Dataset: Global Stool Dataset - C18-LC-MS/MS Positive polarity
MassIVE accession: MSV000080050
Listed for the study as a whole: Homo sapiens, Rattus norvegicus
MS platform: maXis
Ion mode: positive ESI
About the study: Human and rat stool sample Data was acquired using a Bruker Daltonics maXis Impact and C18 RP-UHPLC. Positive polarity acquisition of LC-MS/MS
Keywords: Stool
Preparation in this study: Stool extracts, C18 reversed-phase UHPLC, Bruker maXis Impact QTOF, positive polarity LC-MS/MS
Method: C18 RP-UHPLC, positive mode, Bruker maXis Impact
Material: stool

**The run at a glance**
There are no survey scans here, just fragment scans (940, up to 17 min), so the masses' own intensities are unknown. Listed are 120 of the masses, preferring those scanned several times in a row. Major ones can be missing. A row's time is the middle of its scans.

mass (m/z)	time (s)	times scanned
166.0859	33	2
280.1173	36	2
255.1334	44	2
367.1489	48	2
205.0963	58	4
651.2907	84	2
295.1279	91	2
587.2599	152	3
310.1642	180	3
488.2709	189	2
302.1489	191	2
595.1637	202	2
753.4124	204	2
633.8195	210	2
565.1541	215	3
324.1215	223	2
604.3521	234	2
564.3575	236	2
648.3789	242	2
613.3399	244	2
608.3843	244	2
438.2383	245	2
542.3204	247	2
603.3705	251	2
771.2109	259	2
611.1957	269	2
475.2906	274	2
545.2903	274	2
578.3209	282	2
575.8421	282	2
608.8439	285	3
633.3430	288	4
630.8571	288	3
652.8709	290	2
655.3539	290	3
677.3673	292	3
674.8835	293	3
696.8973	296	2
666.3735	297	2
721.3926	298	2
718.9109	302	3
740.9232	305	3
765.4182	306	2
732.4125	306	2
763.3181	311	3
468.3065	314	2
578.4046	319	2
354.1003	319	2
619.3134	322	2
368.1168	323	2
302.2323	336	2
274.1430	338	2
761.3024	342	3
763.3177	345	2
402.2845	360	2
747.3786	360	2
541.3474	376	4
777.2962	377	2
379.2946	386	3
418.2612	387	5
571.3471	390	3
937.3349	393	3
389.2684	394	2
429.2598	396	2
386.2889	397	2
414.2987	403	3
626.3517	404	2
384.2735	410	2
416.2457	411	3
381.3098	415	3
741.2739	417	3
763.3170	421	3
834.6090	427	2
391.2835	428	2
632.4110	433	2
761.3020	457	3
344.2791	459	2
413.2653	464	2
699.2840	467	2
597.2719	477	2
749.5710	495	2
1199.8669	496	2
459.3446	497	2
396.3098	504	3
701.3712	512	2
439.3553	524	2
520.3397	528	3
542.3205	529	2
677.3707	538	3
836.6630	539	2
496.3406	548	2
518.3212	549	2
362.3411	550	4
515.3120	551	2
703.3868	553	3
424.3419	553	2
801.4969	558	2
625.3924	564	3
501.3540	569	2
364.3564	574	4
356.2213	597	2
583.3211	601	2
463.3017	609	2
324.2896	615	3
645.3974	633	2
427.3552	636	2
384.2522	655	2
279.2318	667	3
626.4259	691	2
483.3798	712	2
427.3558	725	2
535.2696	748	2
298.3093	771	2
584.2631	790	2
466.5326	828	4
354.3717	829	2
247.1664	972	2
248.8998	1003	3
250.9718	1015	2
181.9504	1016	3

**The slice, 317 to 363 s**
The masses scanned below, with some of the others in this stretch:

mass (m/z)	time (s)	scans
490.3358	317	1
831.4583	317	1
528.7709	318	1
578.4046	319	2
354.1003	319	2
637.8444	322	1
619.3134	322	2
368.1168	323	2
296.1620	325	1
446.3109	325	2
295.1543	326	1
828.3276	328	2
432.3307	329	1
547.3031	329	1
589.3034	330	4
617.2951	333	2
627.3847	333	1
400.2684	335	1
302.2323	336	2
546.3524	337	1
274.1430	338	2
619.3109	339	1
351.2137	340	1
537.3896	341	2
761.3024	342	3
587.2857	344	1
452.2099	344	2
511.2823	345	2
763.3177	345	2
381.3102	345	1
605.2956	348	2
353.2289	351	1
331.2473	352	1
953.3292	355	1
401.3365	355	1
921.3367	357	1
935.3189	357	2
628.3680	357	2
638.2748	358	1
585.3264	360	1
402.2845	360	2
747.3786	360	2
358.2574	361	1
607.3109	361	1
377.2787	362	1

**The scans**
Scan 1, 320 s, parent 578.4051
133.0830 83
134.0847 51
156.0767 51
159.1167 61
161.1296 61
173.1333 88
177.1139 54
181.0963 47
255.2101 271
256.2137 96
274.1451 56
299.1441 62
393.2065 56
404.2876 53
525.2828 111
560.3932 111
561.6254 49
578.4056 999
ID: Best ion formula, uncertain: C33H56NO7+. This scan alone may not settle the call.

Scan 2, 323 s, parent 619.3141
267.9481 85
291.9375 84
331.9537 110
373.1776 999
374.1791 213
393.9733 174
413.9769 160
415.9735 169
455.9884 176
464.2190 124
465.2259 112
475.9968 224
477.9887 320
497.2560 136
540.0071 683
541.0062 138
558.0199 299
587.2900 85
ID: Likely formula C34H42N4O7 ([M+H]+, ion C34H43N4O7+). Some main peaks are unassigned, so the spectrum may be mixed.

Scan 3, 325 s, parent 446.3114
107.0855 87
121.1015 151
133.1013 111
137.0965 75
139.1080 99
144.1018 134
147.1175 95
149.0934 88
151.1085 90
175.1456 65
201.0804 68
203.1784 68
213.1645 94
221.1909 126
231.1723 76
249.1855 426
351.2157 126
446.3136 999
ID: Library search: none. No formula scored well. By mass alone: 144.1018 C7H14NO2+, 133.1013 C10H13+, 121.1015 C9H13+, 107.0855 C8H11+.

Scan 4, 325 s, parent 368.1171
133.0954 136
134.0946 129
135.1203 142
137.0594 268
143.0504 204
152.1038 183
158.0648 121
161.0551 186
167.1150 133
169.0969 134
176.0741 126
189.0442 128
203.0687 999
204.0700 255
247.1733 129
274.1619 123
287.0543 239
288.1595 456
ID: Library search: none. No formula scored well. Neutral losses: SO3 to 288.1595.

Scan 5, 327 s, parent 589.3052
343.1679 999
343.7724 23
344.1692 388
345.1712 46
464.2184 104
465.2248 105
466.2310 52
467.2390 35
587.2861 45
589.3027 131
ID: Tentatively C=CC1=C(C)C(CC2=NC(=Cc3[nH]c(CC4NC(=O)C(C)=C4CC)c(C)c3CCC(=O)O)C(CCC(=O)O)=C2C)NC1=O (C33H40N4O6, [M+H]+). Likely class: Tetrapyrroles and derivatives.
Peak formulas, by exact mass: 589.3027 C33H41N4O6+ (precursor); 465.2248 C28H33O6+; 343.1679 C24H23O2+
Structure candidates for C33H40N4O6 [M+H]+, most likely first: 0.59 C=CC1=C(C)C(CC2=NC(=Cc3[nH]c(CC4NC(=O)C(C)=C4CC)c(C)c3CCC(=O)O)C(CCC(=O)O)=C2C)NC1=O; 0.41 something else

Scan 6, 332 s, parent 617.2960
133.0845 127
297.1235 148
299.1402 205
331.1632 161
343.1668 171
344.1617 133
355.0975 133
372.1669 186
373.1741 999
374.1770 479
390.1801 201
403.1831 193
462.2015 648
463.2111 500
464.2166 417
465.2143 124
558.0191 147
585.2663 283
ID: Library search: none. No formula scored well. Neutral losses: CH4O to 585.2663.

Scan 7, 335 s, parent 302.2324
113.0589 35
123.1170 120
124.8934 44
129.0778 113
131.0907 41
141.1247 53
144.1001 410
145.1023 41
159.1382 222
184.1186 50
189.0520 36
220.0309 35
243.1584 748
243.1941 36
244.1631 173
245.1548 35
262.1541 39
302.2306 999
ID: Tentatively the lipid CAR 9:0 (C16H31NO4, [M+H]+). This scan alone may not settle the call.
Peak formulas, by exact mass: 302.2306 C16H32NO4+ (precursor); 243.1941 C14H27O3+ loss of C2H5NO; 243.1584 C13H23O4+ loss of C3H9N; 159.1382 C9H19O2+; 123.1170 C9H15+; 113.0589 C6H9O2+

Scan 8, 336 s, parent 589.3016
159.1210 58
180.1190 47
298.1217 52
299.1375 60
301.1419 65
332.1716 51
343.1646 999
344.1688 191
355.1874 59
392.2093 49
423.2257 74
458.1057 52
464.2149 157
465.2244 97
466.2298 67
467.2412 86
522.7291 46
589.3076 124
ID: Likely formula C33H40N4O6 ([M+H]+, ion C33H41N4O6+). Likely class: Tetrapyrroles and derivatives.
Peak formulas, by exact mass: 466.2298 C26H32N3O5+; 465.2244 C28H33O6+; 464.2149 C26H30N3O5+; 423.2257 C25H31N2O4+; 392.2093 C27H26N3+; 343.1646 C19H23N2O4+; 299.1375 C17H19N2O3+; 298.1217 C21H16NO+
Structure candidates for C33H40N4O6 [M+H]+, most likely first: 0.44 C=CC1=C(C)C(CC2=NC(=Cc3[nH]c(CC4NC(=O)C(C)=C4CC)c(C)c3CCC(=O)O)C(CCC(=O)O)=C2C)NC1=O; 0.05 C=CC1=C(C)C(=O)NC1CC1=NC(=Cc2[nH]c(CC3NC(=O)C(CC)=C3C)c(C)c2CCC(=O)O)C(CCC(=O)O)=C1C; 0.51 something else

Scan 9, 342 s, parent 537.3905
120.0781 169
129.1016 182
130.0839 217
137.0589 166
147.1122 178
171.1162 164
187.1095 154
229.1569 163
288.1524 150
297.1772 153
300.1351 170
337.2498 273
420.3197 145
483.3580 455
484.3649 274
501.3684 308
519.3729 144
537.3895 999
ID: Best ion formula, uncertain: C30H53N2O6+.

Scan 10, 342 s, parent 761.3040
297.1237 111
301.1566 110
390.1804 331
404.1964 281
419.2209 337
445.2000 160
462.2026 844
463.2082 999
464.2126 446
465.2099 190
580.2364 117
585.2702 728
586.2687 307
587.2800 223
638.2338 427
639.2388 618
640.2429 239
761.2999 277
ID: Best ion formula, uncertain: C39H45N4O12+. This scan alone may not settle the call.
Peak formulas, by exact mass: 761.2999 C39H45N4O12+ (precursor); 586.2687 C37H36N3O4+; 580.2364 C28H38NO12+; 463.2082 C28H31O6+; 390.1804 C23H24N3O3+; 301.1566 C22H21O+; 297.1237 C20H15N3+•
Structure candidates for C39H44N4O12 [M+H]+, most likely first: 0.15 Bilirubin glucuronide, C=CC1=C(C)C(=Cc2[nH]c(Cc3[nH]c(C=C4NC(=O)C(C)=C4C=C)c(C)c3CCC(=O)O)c(CCC(=O)OC3OC(C(=O)O)C(O)C(O)C3O)c2C)NC1=O; 0.08 mono(glucosyluronic acid)bilirubin, C=CC1=C(C)C(=Cc2[nH]c(Cc3[nH]c(C=C4NC(=O)C(C)=C4C=C)c(C)c3CCC(=O)OC3OC(C(=O)O)C(O)C(O)C3O)c(CCC(=O)O)c2C)NC1=O; 0.03 C=CC1=C(C)C(=Cc2[nH]c(Cc3[nH]c(C=C4NC(=O)C(C)=C4C=C)c(C)c3CCC(=O)O)c(CCC(=O)OC3C(O)OC(C(=O)O)C(O)C3O)c2C)NC1=O; 0.03 C=CC1=C(C)C(=CC2=NC(Cc3[nH]c(C=C4NC(=O)C(C)=C4C=C)c(C)c3CCC(=O)OC3OC(C(=O)O)C(O)C(O)C3O)C(CCC(=O)O)=C2C)NC1=O; 0.71 something else

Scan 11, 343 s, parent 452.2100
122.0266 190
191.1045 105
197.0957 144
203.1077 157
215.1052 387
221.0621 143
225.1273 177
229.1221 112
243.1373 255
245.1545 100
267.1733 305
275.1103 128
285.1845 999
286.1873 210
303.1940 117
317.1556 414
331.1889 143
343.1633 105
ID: Likely formula C23H33NO6S ([M+H]+, ion C23H34NO6S+). Likely class: Prenol lipids.
Peak formulas, by exact mass: 331.1889 C20H27O4+; 317.1556 C19H25O2S+; 303.1940 C19H27O3+; 285.1845 C19H25O2+; 267.1733 C19H23O+; 243.1373 C16H19O2+; 229.1221 C15H17O2+; 225.1273 C16H17O+; 221.0621 C12H13O2S+; 215.1052 C14H15O2+; 197.0957 C14H13O+; 122.0266 C3H8NO2S+

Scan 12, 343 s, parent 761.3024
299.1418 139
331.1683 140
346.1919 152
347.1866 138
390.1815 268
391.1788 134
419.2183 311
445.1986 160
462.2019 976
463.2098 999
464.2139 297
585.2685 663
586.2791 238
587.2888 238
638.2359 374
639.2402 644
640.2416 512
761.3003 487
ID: Best ion formula, uncertain: C39H45N4O12+. This scan alone may not settle the call.
Peak formulas, by exact mass: 761.3003 C39H45N4O12+ (precursor); 640.2416 C36H36N2O9+•; 638.2359 C37H36NO9+; 586.2791 C35H40NO7+; 585.2685 C33H37N4O6+; 346.1919 C24H26O2+•; 299.1418 C22H19O+
Structure candidates for C39H44N4O12 [M+H]+, most likely first: 0.17 Bilirubin glucuronide, C=CC1=C(C)C(=Cc2[nH]c(Cc3[nH]c(C=C4NC(=O)C(C)=C4C=C)c(C)c3CCC(=O)O)c(CCC(=O)OC3OC(C(=O)O)C(O)C(O)C3O)c2C)NC1=O; 0.09 mono(glucosyluronic acid)bilirubin, C=CC1=C(C)C(=Cc2[nH]c(Cc3[nH]c(C=C4NC(=O)C(C)=C4C=C)c(C)c3CCC(=O)OC3OC(C(=O)O)C(O)C(O)C3O)c(CCC(=O)O)c2C)NC1=O; 0.04 C=CC1=C(C)C(=Cc2[nH]c(Cc3[nH]c(C=C4NC(=O)C(C)=C4C=C)c(C)c3CCC(=O)O)c(CCC(=O)OC3C(O)OC(C(=O)O)C(O)C3O)c2C)NC1=O; 0.03 C=CC1=C(C)C(=CC2=NC(Cc3[nH]c(C=C4NC(=O)C(C)=C4C=C)c(C)c3CCC(=O)OC3OC(C(=O)O)C(O)C(O)C3O)C(CCC(=O)O)=C2C)NC1=O; 0.67 something else

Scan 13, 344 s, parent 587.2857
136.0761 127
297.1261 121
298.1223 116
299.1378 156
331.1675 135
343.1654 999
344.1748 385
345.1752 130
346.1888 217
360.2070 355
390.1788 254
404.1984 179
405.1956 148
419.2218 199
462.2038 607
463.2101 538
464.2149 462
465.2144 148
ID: Likely formula C33H38N4O6 ([M+H]+, ion C33H39N4O6+). Likely class: Tetrapyrroles and derivatives.
Peak formulas, by exact mass: 464.2149 C26H30N3O5+; 463.2101 C28H31O6+; 462.2038 C31H28NO3+; 405.1956 C28H25N2O+; 404.1984 C29H26NO+; 390.1788 C23H24N3O3+; 346.1888 C22H24N3O+; 344.1748 C22H22N3O+; 343.1654 C19H23N2O4+; 331.1675 C23H23O2+; 299.1378 C17H19N2O3+; 298.1223 C21H16NO+; 297.1261 C22H17O+; 136.0761 C8H10NO+

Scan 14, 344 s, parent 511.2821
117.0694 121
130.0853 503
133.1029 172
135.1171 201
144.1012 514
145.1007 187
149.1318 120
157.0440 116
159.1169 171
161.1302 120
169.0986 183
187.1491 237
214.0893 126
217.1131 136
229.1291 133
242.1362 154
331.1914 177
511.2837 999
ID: Likely formula C26H42N2O6S ([M+H]+, ion C26H43N2O6S+). This scan alone may not settle the call.
Peak formulas, by exact mass: 511.2837 C26H43N2O6S+ (precursor); 331.1914 C17H31O4S+; 214.0893 C10H16NO2S+; 159.1169 C12H15+; 157.0440 C2H9N2O6+; 149.1318 C11H17+; 145.1007 C11H13+; 144.1012 C7H14NO2+; 135.1171 C10H15+; 130.0853 C6H12NO2+; 117.0694 C9H9+
Structure candidates for C26H42N2O6S [M+H]+, most likely first: 0.25 Leukotriene d4 methyl ester, CCCCCC=CCC=CC=CC=CC(SCC(N)C(=O)NCC(=O)O)C(O)CCCC(=O)OC; 0.75 something else

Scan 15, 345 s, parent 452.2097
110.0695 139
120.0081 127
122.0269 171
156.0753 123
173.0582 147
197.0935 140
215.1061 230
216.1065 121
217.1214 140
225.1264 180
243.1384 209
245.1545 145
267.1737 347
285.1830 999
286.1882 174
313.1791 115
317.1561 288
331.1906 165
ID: Likely formula C23H33NO6S ([M+H]+, ion C23H34NO6S+).
Peak formulas, by exact mass: 317.1561 C19H25O2S+; 313.1791 C20H25O3+; 285.1830 C19H25O2+; 267.1737 C19H23O+; 225.1264 C16H17O+; 217.1214 C14H17O2+; 215.1061 C14H15O2+; 173.0582 C11H9O2+; 122.0269 C3H8NO2S+

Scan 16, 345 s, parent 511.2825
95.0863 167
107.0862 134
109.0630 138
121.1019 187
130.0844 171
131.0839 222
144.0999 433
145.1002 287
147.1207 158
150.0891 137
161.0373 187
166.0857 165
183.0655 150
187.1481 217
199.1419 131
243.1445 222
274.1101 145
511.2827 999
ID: Best ion formula, uncertain: C26H43N2O6S+. This scan alone may not settle the call.

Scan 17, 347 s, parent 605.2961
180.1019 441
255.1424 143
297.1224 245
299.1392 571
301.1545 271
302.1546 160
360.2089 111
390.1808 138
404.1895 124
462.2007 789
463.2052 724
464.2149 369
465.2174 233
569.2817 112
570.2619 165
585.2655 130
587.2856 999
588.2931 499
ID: Likely formula C33H40N4O7 ([M+H]+, ion C33H41N4O7+). Likely class: Tetrapyrroles and derivatives.
Peak formulas, by exact mass: 588.2931 C33H40N4O6+•; 587.2856 C33H39N4O6+ loss of H2O; 465.2174 C30H29N2O3+; 464.2149 C26H30N3O5+; 462.2007 C26H28N3O5+; 301.1545 C17H21N2O3+; 299.1392 C17H19N2O3+; 297.1224 C17H17N2O3+; 255.1424 C10H23O7+; 180.1019 C10H14NO2+
Structure candidates for C33H40N4O7 [M+H]+, most likely first: 0.13 Phycoviolobilin, CCC1=C(C)C(=CC2=NC(=Cc3[nH]c(CC4NC(=O)C(C)=C4C(C)O)c(C)c3CCC(=O)O)C(CCC(=O)O)=C2C)NC1=O; 0.87 something else

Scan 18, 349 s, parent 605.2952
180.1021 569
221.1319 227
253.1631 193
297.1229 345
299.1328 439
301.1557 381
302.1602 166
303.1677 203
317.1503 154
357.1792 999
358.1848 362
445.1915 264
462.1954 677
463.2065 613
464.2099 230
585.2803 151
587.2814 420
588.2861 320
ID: Likely formula C33H40N4O7 ([M+H]+, ion C33H41N4O7+). This scan alone may not settle the call.
Peak formulas, by exact mass: 587.2814 C33H39N4O6+ loss of H2O; 463.2065 C26H29N3O5+•; 357.1792 C20H25N2O4+; 317.1503 C20H19N3O+•; 303.1677 C17H23N2O3+; 299.1328 C12H19N4O5+; 297.1229 C17H17N2O3+; 253.1631 C11H25O6+; 221.1319 C17H17+

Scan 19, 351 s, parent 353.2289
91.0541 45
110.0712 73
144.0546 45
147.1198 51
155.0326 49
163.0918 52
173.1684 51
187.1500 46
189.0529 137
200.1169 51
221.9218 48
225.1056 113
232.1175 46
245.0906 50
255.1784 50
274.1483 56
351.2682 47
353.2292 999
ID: Best ion formula, uncertain: C18H34NaO5+. Another ion of the same compound would help confirm this.

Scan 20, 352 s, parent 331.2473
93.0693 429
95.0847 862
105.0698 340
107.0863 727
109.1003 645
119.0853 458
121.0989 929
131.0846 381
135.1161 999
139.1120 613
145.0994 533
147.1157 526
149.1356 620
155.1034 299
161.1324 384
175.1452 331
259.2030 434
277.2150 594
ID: Best ion formula, uncertain: C18H35O5+. This scan alone may not settle the call.
Peak formulas, by exact mass: 277.2150 C18H29O2+ loss of 3 H2O; 161.1324 C12H17+; 147.1157 C11H15+; 139.1120 C9H15O+; 135.1161 C10H15+; 131.0846 C10H11+; 119.0853 C9H11+; 109.1003 C8H13+; 105.0698 C8H9+; 95.0847 C7H11+; 93.0693 C7H9+

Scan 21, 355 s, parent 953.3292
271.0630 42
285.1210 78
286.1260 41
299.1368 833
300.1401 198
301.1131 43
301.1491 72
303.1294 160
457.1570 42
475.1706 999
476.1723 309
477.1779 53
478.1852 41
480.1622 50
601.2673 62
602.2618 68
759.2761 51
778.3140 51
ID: Likely formula C45H52N4O19 ([M+H]+, ion C45H53N4O19+).
Peak formulas, by exact mass: 778.3140 C40H48N3O13+; 480.1622 C26H26NO8+; 303.1294 C11H19N4O6+; 299.1368 C17H19N2O3+; 285.1210 C16H17N2O3+

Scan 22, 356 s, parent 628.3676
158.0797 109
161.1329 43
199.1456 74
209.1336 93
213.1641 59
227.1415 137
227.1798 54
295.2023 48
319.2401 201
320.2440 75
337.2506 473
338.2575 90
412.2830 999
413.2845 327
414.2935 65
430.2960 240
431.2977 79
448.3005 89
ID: Best ion formula, uncertain: C32H54NO11+. This scan alone may not settle the call.

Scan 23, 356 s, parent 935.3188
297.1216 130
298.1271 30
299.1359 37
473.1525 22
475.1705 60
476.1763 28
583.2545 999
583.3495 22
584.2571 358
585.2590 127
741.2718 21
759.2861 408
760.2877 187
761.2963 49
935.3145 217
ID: Best ion formula, uncertain: C45H51N4O18+.

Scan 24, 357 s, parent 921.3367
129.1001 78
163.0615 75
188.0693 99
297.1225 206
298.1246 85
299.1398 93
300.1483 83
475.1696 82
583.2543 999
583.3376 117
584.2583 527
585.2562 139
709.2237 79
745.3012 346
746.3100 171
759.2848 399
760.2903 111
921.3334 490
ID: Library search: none. No formula scored well. Neutral losses: C6H10O5 to 759.2848, C6H8O6 to 745.3012.

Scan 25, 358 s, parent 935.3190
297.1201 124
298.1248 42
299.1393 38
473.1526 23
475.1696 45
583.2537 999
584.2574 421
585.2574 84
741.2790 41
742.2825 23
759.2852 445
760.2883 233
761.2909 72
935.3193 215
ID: Best ion formula, uncertain: C45H51N4O18+.
Peak formulas, by exact mass: 935.3193 C45H51N4O18+ (precursor); 760.2883 C36H46N3O15+; 759.2852 C39H43N4O12+; 297.1201 C14H19NO6+•

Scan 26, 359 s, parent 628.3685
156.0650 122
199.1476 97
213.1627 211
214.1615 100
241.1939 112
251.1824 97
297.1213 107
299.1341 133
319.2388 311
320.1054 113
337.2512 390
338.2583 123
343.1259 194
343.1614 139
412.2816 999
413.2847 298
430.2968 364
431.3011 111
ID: Likely formula C32H53NO11 ([M+H]+, ion C32H54NO11+). Likely class: Steroids and steroid derivatives.
Peak formulas, by exact mass: 412.2816 C23H40O6+•; 343.1614 C16H25NO7+•; 343.1259 C15H21NO8+•; 338.2583 C24H34O+•; 337.2512 C24H33O+; 320.1054 C23H14NO+; 299.1341 C14H21NO6+•; 241.1939 C18H25+; 213.1627 C16H21+; 199.1476 C15H19+; 156.0650 C7H10NO3+
Structure candidates for C32H53NO11 [M+H]+, most likely first: 0.11 CC(CCC(=O)NCC(=O)O)C1CCC2C3C(O)CC4CC(OC5OC(CO)C(O)C(O)C5O)CCC4(C)C3CC(O)C12C (in silico); 0.03 CC(CCC(=O)NCC(=O)O)C1CCC2C3C(OC4OC(CO)C(O)C(O)C4O)CC4CC(O)CCC4(C)C3CC(O)C12C (in silico); 0.86 something else

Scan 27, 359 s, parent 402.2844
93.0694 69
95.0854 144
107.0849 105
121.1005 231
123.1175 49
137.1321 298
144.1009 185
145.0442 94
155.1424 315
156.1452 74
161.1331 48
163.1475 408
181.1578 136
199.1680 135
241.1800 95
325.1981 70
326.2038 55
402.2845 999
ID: Likely formula C21H39NO6 ([M+H]+, ion C21H40NO6+).
Peak formulas, by exact mass: 402.2845 C21H40NO6+ (precursor); 325.1981 C18H29O5+; 241.1800 C14H25O3+; 199.1680 C12H23O2+; 181.1578 C12H21O+; 163.1475 C12H19+; 155.1424 C10H19O+; 144.1009 C7H14NO2+; 137.1321 C10H17+; 121.1005 C9H13+; 107.0849 C8H11+; 95.0854 C7H11+; 93.0694 C7H9+

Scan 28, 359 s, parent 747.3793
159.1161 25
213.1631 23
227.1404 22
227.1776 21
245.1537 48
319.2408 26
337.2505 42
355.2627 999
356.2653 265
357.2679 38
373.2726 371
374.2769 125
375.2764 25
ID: Composition C36H59O16+; not identified further. Likely class: Steroids and steroid derivatives.
Peak formulas, by exact mass: 373.2726 C24H37O3+; 355.2627 C24H35O2+; 337.2505 C24H33O+; 245.1537 C16H21O2+

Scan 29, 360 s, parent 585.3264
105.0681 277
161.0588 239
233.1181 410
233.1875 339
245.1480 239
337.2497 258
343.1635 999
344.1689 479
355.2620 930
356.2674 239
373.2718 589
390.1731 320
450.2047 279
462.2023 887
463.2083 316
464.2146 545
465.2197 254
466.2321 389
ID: Best ion formula, uncertain: C30H49O11+. This scan alone may not settle the call. Some main peaks are unassigned, so the spectrum may be mixed.

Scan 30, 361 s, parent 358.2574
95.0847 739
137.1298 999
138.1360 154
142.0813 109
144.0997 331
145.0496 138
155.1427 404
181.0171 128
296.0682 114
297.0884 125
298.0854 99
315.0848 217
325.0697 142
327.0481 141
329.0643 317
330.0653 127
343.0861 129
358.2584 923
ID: Best ion formula, uncertain: C19H36NO5+. This scan alone may not settle the call. Some main peaks are unassigned, so the spectrum may be mixed.

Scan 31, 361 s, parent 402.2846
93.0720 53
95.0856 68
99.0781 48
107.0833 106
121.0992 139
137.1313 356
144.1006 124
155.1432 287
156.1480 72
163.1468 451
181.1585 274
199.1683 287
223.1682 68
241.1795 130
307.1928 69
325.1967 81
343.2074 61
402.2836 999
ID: Likely formula C21H39NO6 ([M+H]+, ion C21H40NO6+).
Peak formulas, by exact mass: 402.2836 C21H40NO6+ (precursor); 241.1795 C14H25O3+; 223.1682 C14H23O2+; 199.1683 C12H23O2+; 181.1585 C12H21O+; 163.1468 C12H19+; 155.1432 C10H19O+; 144.1006 C7H14NO2+; 137.1313 C10H17+; 95.0856 C7H11+

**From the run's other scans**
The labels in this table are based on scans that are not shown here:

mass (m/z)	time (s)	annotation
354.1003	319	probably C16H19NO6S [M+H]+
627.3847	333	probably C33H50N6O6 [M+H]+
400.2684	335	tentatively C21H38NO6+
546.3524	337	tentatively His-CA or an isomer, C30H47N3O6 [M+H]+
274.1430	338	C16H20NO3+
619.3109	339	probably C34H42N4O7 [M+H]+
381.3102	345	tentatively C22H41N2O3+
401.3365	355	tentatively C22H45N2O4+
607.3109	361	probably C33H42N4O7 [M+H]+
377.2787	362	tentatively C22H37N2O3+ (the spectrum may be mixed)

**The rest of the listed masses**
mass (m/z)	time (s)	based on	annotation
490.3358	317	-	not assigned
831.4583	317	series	probably an ethoxylated polymer, in a series with steps of C2H4O
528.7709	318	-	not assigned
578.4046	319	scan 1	tentatively C33H56NO7+
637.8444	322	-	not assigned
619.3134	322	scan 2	probably C34H42N4O7 [M+H]+ (the spectrum may be mixed)
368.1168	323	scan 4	not assigned
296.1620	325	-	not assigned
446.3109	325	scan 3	not assigned
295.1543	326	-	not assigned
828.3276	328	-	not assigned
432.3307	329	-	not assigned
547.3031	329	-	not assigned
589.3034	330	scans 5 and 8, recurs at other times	tentatively C=CC1=C(C)C(CC2=NC(=Cc3[nH]c(CC4NC(=O)C(C)=C4CC)c(C)c3CCC(=O)O)C(CCC(=O)O)=C2C)NC1=O, C33H40N4O6 [M+H]+ (perhaps background, or a peak's tail)
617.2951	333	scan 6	not assigned
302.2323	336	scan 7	tentatively CAR 9:0, C16H31NO4 [M+H]+
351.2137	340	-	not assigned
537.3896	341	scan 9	tentatively C30H53N2O6+
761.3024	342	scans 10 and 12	tentatively C39H45N4O12+
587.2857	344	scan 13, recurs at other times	probably C33H38N4O6 [M+H]+ (perhaps background, or a peak's tail)
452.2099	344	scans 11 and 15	probably C23H33NO6S [M+H]+
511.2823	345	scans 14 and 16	probably C26H42N2O6S [M+H]+
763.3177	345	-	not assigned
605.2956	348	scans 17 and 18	probably C33H40N4O7 [M+H]+
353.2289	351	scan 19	tentatively C18H34NaO5+
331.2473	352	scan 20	tentatively C18H35O5+
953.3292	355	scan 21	probably C45H52N4O19 [M+H]+
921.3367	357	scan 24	not assigned
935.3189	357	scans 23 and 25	tentatively C45H51N4O18+
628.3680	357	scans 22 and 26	probably C32H53NO11 [M+H]+
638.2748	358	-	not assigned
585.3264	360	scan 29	tentatively C30H49O11+ (the spectrum may be mixed)
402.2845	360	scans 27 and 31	probably C21H39NO6 [M+H]+
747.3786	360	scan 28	C36H59O16+
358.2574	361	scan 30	tentatively C19H36NO5+ (the spectrum may be mixed)